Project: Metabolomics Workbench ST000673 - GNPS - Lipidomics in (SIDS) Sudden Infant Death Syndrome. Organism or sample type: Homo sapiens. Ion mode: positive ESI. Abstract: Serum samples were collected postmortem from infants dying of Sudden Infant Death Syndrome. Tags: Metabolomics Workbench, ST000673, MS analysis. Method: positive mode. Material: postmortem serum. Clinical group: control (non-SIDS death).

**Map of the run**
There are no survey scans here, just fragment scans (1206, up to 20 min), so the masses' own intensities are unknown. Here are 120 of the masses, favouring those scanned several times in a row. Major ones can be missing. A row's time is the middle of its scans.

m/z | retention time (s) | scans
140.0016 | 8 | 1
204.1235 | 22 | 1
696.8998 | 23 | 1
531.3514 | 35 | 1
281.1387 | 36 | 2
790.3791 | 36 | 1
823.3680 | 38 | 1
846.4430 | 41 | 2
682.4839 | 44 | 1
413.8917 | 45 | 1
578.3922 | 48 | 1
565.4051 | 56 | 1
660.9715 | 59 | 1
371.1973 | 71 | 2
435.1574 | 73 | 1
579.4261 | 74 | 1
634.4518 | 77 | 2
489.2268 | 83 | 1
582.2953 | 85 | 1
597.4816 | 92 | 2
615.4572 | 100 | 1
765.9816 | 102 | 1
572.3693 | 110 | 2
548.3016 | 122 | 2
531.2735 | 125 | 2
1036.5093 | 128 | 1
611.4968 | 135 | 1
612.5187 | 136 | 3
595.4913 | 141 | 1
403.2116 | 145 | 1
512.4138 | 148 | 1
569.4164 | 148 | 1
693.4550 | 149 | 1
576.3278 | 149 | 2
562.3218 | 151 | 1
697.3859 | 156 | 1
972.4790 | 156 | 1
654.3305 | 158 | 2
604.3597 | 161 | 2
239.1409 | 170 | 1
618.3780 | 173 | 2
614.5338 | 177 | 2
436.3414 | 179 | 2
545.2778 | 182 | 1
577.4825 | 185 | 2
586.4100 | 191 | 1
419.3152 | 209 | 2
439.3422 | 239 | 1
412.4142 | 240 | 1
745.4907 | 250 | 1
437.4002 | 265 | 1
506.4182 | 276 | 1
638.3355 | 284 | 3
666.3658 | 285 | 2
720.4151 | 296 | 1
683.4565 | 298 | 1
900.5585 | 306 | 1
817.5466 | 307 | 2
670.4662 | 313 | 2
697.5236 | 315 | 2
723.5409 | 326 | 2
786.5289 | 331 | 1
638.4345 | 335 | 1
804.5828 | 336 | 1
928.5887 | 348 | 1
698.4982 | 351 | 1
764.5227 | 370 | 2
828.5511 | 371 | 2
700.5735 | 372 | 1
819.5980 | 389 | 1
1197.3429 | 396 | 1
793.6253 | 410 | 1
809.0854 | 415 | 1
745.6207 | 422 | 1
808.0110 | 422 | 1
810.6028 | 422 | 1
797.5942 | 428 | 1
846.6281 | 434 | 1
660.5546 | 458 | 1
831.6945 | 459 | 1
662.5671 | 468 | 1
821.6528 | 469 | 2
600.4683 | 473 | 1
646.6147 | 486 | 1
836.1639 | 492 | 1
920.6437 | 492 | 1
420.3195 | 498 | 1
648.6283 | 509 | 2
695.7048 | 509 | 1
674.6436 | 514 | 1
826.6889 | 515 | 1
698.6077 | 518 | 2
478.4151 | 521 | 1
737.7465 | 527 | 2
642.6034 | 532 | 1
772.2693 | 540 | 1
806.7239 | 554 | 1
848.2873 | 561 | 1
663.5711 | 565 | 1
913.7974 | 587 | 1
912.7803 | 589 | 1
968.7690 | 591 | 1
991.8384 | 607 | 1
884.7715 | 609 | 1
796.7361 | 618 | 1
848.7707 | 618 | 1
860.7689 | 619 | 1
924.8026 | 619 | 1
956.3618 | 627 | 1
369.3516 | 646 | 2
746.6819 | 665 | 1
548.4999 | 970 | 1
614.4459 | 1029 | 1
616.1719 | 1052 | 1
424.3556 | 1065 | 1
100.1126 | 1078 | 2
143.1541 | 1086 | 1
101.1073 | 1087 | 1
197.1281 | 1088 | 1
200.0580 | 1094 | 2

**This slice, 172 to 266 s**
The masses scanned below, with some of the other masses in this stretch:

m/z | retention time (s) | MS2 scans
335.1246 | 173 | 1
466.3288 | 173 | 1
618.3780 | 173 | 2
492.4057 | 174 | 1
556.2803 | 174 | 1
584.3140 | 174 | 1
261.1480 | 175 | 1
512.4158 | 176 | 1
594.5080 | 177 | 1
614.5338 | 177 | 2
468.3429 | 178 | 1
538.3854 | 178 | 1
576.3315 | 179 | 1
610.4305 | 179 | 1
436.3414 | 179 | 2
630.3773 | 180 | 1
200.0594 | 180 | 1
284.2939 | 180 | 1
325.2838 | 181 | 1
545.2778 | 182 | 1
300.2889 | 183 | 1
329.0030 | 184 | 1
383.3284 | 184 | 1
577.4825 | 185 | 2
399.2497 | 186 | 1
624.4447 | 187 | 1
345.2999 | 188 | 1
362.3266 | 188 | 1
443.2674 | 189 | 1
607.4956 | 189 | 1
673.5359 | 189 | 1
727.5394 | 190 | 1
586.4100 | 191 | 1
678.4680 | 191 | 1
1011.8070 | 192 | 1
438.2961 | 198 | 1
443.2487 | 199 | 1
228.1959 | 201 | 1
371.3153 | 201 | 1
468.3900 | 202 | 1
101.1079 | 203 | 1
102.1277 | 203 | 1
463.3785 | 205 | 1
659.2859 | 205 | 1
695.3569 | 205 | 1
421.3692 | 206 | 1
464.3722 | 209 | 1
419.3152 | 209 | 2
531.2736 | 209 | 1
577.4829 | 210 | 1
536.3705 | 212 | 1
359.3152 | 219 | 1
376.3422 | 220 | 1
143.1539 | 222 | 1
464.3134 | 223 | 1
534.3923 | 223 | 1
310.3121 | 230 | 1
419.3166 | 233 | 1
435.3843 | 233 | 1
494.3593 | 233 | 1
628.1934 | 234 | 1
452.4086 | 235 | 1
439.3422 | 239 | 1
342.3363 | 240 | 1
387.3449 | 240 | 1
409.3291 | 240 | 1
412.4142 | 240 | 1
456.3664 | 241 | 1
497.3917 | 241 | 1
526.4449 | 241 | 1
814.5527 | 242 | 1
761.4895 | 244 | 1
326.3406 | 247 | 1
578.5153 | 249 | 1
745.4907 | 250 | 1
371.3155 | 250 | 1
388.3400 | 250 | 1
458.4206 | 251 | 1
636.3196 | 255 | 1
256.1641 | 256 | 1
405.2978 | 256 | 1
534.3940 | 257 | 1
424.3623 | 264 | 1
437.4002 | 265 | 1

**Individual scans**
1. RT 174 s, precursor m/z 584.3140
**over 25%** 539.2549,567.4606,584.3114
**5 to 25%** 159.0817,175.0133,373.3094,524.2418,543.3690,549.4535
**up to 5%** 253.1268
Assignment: Precursor loses C2H7N to 539.2549. Formula: undetermined. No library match.

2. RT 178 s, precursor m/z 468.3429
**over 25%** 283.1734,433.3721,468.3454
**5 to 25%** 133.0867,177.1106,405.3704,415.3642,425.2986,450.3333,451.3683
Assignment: Precursor loses H2O to 450.3333. Low-mass fragments fit 133.0867 C6H13O3+. Possible markers: 133.0867 (polyethylene glycol unit). Formula: undetermined. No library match.

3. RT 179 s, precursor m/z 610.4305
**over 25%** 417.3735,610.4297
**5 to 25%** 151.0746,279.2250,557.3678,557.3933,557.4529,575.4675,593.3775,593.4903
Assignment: Ion formula probably C34H60NO8+. Class: Prenol lipids.
Annotated peaks:
- 151.0746 C9H11O2+
- 417.3735 C28H49O2+
- 610.4297 C34H60NO8+ precursor

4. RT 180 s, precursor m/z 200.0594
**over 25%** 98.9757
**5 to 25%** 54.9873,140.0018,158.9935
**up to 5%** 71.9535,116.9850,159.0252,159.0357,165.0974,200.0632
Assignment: Probably not a sample metabolite as such: calcium adduct ion, CaC7H14NO3+.

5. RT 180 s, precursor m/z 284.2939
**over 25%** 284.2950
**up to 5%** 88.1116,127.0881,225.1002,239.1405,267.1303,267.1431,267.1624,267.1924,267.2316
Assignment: Ion formula probably C18H38NO+.

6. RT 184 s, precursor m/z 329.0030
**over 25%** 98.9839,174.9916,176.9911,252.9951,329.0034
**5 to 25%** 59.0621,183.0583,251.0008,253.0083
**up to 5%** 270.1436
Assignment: Formula: undetermined. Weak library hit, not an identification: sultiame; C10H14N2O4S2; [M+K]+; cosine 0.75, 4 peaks.

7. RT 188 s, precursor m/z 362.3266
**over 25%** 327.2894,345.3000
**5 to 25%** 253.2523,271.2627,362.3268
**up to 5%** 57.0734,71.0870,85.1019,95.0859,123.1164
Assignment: Likely the lipid MG 17:0 (C20H40O4, [M+NH4]+).
Annotated peaks:
- 95.0859 C7H11+
- 253.2523 C17H33O+
- 271.2627 C17H35O2+
- 327.2894 C20H39O3+
- 345.3000 C20H41O4+
- 362.3268 C20H44NO4+ precursor

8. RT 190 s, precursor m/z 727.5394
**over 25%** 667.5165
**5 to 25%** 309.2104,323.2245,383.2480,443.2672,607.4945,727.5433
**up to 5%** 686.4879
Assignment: Precursor loses C2H4O2 to 667.5165. Formula candidates: C40H76N2O7P+ 0.20; C38H81O8P2+ 0.19. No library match.

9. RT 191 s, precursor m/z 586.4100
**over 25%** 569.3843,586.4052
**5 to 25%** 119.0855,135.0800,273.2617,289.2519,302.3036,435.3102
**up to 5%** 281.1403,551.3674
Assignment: Precursor loses NH3 to 569.3843. Low-mass fragments fit 119.0855 C9H11+. Formula: undetermined. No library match.

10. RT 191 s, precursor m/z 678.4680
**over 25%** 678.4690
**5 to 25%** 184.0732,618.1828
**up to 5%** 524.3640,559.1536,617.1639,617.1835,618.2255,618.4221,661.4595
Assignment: Ion formula probably C35H69NO9P+.

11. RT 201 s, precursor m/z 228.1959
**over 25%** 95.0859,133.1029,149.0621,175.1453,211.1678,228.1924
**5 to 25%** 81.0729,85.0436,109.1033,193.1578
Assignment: Low-mass fragments fit 95.0859 C7H11+. Formula: undetermined. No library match.

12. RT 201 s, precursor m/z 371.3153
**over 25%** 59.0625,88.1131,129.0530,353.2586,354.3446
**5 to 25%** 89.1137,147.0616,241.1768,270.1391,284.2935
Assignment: Ion formula probably C22H43O4+. This spectrum alone may not be enough to confirm it.

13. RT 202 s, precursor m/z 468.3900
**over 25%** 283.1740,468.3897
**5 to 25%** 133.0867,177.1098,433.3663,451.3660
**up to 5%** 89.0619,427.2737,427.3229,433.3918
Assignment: Ion formula probably C24H54NO7+. This spectrum alone may not be enough to confirm it.
Chance of each structure for C24H50O7 [M+NH4]+:
- 0.11 CCCCCCCCCCOCC(C)OCC(C)OCCOCCOCCOCCO (in silico)
- 0.89 not listed
Annotated peaks:
- 283.1740 C12H27O7+
- 451.3660 C24H51O7+
- 468.3897 C24H54NO7+ precursor

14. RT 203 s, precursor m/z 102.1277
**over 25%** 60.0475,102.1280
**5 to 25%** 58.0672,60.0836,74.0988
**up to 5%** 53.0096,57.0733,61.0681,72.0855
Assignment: Ion formula probably C6H16N+.

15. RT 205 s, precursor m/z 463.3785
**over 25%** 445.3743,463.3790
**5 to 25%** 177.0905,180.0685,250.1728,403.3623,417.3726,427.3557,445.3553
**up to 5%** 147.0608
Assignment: Ion formula probably C29H51O4+. This spectrum alone may not be enough to confirm it.

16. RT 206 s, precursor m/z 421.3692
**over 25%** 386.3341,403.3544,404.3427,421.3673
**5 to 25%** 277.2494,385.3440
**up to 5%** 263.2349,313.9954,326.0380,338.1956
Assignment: Precursor loses NH3 to 404.3427, H2O + NH3 to 386.3341. Formula: undetermined. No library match.

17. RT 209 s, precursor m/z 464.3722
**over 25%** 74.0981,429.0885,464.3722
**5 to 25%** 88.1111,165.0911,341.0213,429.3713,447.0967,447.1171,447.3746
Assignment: Reads as siloxane background ion.

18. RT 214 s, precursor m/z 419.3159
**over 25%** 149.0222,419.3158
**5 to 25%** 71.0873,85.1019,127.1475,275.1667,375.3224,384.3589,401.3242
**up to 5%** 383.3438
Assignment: Ion formula probably C26H43O4+. This ion alone may not settle the call.

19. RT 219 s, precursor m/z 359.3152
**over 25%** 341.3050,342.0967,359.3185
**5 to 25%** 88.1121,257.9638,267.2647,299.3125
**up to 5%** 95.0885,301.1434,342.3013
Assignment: Composition C21H43O4+; not identified further. This scan alone may not settle the call.

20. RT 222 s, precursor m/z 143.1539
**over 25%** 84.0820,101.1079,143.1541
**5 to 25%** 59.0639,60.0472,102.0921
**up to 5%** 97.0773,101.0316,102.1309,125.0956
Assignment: Ion formula probably C8H19N2+. This ion alone may not settle the call.

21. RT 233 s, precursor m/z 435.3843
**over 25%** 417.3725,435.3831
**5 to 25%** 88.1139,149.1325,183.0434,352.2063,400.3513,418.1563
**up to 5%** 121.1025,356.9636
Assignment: Ion formula probably C28H51O3+.
Chance of each structure for C28H50O3 [M+H]+:
- 0.07 CCCCCC=CCC=CCCCCCCCC(O)CC1OC(=O)C1CCCCCC
- 0.04 C=CC(C)(O)CCC=C(C)COC(=O)CCCCCCCC=CCCCCCCCC
- 0.04 2-[1-[1-(oxiran-2-yl)dodec-2-enoxy]dodec-2-enyl]oxirane, CCCCCCCCCC=CC(OC(C=CCCCCCCCCC)C1CO1)C1CO1
- 0.85 not listed
Annotated peaks:
- 149.1325 C11H17+
- 417.3725 C28H49O2+
- 435.3831 C28H51O3+ precursor

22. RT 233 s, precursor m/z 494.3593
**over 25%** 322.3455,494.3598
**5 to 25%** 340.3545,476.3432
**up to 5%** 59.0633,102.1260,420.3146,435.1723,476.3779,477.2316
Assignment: Likely the lipid LPE O-20:1 (C25H52NO6P, [M+H]+). This scan alone may not settle the call.
Annotated peaks:
- 322.3455 C22H44N+
- 494.3598 C25H53NO6P+ precursor

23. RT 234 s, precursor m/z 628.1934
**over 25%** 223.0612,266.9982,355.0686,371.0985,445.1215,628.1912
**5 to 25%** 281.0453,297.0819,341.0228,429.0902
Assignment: Reads as siloxane background ion.

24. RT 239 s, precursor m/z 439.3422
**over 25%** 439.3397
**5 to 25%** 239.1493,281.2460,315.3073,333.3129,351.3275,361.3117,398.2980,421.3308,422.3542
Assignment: Ion formula probably C26H47O5+.

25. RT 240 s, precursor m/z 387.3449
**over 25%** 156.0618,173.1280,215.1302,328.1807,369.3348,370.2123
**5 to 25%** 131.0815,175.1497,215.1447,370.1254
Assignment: Precursor loses H2O to 369.3348. Low-mass fragments fit 131.0815 C5H11N2O2+. Formula: undetermined. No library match.

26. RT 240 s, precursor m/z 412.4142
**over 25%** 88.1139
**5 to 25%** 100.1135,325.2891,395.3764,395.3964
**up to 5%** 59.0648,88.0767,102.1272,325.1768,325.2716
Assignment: Ion formula probably C26H54NO2+. This spectrum alone may not be enough to confirm it. Some main peaks are unassigned, so the spectrum may be mixed.

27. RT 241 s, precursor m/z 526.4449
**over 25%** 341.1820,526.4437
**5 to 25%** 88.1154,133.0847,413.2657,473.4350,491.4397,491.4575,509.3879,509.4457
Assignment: Formula: undetermined. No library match.

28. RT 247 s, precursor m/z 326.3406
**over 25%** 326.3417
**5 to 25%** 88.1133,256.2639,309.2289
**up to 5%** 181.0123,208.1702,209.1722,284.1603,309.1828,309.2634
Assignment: Ion formula probably C21H44NO+.

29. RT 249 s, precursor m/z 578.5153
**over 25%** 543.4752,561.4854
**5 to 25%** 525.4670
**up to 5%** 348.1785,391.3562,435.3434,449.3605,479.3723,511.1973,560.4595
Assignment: C36H68NO4+; most likely C36H64O4 as [M+NH4]+. No structure assigned. Class: Fatty Acyls.
Annotated peaks:
- 449.3605 C28H49O4+
- 525.4670 C36H61O2+
- 543.4752 C36H63O3+
- 561.4854 C36H65O4+

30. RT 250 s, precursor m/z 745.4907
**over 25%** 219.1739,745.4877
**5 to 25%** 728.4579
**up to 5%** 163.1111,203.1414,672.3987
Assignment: Tentatively CC(C)(C)c1cc(Cn2c(=O)n(Cc3cc(C(C)(C)C)c(O)c(C(C)(C)C)c3)c(=O)n(Cc3cc(C(C)(C)C)c(O)c(C(C)(C)C)c3)c2=O)ccc1O (C44H61N3O6, [M+NH4]+). Class: Benzene and substituted derivatives.
Chance of each structure for C44H61N3O6 [M+NH4]+:
- 0.67 CC(C)(C)c1cc(Cn2c(=O)n(Cc3cc(C(C)(C)C)c(O)c(C(C)(C)C)c3)c(=O)n(Cc3cc(C(C)(C)C)c(O)c(C(C)(C)C)c3)c2=O)ccc1O
- 0.33 not listed
Annotated peaks:
- 163.1111 C11H15O+
- 219.1739 C15H23O+
- 745.4877 C44H65N4O6+ precursor

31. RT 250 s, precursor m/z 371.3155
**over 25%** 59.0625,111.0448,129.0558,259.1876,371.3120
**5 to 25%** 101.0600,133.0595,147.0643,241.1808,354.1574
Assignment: Low-mass fragments fit 129.0558 C6H9O3+, 111.0448 C6H7O2+. Formula: undetermined. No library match.

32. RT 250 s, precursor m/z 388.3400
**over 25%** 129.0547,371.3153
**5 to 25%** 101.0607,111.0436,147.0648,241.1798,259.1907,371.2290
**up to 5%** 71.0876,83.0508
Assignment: [M+NH4]+ of C22H42O4, probably Di(2-ethylhexyl) adipate, CCCCC(CC)COC(=O)CCCCC(=O)OCC(CC)CCCC. Class: Fatty Acyls.
Chance of each structure for C22H42O4 [M+NH4]+:
- 0.85 Di(2-ethylhexyl) adipate, CCCCC(CC)COC(=O)CCCCC(=O)OCC(CC)CCCC
- 0.07 Dioctyl adipate, CCCCCCCCOC(=O)CCCCC(=O)OCCCCCCCC
- 0.08 not listed
Annotated peaks:
- 101.0607 C5H9O2+
- 111.0436 C6H7O2+
- 129.0547 C6H9O3+
- 147.0648 C6H11O4+
- 259.1907 C14H27O4+ (piece *OC(=O)CCCCC(=O)OCC(CC)CCCC)
- 371.3153 C22H43O4+

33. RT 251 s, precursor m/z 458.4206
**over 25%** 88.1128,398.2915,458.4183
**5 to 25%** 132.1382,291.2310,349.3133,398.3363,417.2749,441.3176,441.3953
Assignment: Precursor loses NH3 to 441.3953. Low-mass fragments fit 132.1382 C7H18NO+, 88.1128 C5H14N+. Formula: undetermined. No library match.

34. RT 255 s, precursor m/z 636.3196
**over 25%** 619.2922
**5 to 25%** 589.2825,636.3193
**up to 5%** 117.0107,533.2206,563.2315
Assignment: Precursor loses NH3 to 619.2922. Formula candidates: C33H50NO9S+ 0.27; C36H46NO9+ 0.08. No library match.

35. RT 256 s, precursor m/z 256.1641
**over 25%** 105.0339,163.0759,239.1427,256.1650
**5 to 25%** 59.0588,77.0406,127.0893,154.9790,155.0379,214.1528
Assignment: Precursor loses C2H2O to 214.1528. Formula: undetermined. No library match.

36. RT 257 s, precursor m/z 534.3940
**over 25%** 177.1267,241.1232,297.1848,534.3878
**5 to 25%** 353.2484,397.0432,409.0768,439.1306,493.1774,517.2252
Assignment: Formula candidates: C35H52NO3+ 0.66. If C35H52NO3+: assigned product ions: 353.2484 C24H33O2+, 297.1848 C20H25O2+, 241.1232 C16H17O2+, 177.1267 C12H17O+. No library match.

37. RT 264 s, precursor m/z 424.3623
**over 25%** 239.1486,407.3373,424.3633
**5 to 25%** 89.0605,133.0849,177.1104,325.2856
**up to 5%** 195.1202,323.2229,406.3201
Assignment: Ion formula probably C22H50NO6+. This spectrum alone may not be enough to confirm it.
Chance of each structure for C22H46O6 [M+NH4]+:
- 0.39 Laureth-5, CCCCCCCCCCCCOCCOCCOCCOCCOCCO
- 0.61 not listed
Annotated peaks:
- 239.1486 C10H23O6+
- 407.3373 C22H47O6+
- 424.3633 C22H50NO6+ precursor

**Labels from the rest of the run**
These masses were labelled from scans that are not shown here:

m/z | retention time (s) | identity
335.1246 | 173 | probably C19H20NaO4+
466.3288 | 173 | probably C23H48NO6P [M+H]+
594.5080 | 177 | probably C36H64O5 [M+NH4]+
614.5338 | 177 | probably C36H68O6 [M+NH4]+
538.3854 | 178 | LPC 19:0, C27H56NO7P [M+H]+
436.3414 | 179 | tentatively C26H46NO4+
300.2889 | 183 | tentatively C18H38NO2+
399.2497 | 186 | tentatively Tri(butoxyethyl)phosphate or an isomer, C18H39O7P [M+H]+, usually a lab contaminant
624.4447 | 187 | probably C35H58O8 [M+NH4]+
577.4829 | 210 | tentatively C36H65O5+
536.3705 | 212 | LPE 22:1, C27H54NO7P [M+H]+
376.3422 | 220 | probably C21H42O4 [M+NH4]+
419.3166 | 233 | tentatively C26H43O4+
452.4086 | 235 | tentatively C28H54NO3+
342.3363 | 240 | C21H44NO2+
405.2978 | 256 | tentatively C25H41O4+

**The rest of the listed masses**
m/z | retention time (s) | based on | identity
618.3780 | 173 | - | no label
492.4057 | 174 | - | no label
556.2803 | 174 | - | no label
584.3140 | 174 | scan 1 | no label
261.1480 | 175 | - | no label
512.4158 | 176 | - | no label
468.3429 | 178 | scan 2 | no label
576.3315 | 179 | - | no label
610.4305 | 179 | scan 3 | tentatively C34H60NO8+
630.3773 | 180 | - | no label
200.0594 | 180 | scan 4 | probably a calcium adduct ion
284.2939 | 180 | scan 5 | tentatively C18H38NO+
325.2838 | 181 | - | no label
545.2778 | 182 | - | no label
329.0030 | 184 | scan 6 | no label
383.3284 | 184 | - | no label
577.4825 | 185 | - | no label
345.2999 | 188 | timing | probably [M+H]+ of the molecule that gives 362.3266 (likely MG 17:0)
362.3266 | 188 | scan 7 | likely MG 17:0, C20H40O4 [M+NH4]+
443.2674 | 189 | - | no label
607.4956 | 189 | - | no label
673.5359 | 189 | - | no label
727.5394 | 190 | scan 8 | no label
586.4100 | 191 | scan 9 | no label
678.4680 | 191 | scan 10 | tentatively C35H69NO9P+
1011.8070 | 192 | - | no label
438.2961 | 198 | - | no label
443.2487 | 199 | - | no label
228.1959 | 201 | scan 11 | no label
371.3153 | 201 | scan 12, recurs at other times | tentatively C22H43O4+ (perhaps background, or a peak's tail)
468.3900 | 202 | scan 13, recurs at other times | tentatively C24H54NO7+ (perhaps background, or a peak's tail)
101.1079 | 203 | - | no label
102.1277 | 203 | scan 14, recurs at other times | tentatively C6H16N+ (perhaps background, or a peak's tail)
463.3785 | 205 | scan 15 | tentatively C29H51O4+
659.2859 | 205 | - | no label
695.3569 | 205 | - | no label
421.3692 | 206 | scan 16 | no label
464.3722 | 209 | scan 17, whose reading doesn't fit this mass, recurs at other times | no label (perhaps background, or a peak's tail)
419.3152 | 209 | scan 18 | tentatively C26H43O4+
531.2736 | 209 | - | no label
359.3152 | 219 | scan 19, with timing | probably [M+H]+ of the molecule that gives 376.3422 (C21H42O4)
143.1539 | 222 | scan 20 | tentatively C8H19N2+
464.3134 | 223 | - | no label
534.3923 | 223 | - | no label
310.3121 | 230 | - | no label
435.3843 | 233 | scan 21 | tentatively C28H51O3+
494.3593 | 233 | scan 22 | likely LPE O-20:1, C25H52NO6P [M+H]+
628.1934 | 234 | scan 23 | probably a siloxane background ion
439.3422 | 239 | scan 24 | tentatively C26H47O5+
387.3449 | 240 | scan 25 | no label
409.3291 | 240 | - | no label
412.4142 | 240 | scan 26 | tentatively C26H54NO2+ (the spectrum may be mixed)
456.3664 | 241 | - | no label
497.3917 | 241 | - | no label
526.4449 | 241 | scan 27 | no label
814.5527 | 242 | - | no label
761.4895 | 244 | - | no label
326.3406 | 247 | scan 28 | tentatively C21H44NO+
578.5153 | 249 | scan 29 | probably C36H64O4 [M+NH4]+
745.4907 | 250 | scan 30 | tentatively CC(C)(C)c1cc(Cn2c(=O)n(Cc3cc(C(C)(C)C)c(O)c(C(C)(C)C)c3)c(=O)n(Cc3cc(C(C)(C)C)c(O)c(C(C)(C)C)c3)c2=O)ccc1O, C44H61N3O6 [M+NH4]+, usually a lab contaminant
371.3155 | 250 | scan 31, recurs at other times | no label (perhaps background, or a peak's tail)
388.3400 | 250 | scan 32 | likely Di(2-ethylhexyl) adipate, C22H42O4 [M+NH4]+, usually a lab contaminant
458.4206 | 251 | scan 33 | no label
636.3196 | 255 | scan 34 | no label
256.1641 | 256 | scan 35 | no label
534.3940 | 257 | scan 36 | no label
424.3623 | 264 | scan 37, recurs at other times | tentatively C22H50NO6+ (perhaps background, or a peak's tail)
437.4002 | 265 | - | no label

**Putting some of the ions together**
- At 188 s, 2 masses probably come from one molecule, likely MG 17:0 (C20H40O4): 362.3266 [M+NH4]+ and 345.2999 [M+H]+.
- At 220 s, 2 masses probably come from one molecule, C21H42O4: 376.3422 [M+NH4]+ and 359.3152 [M+H]+.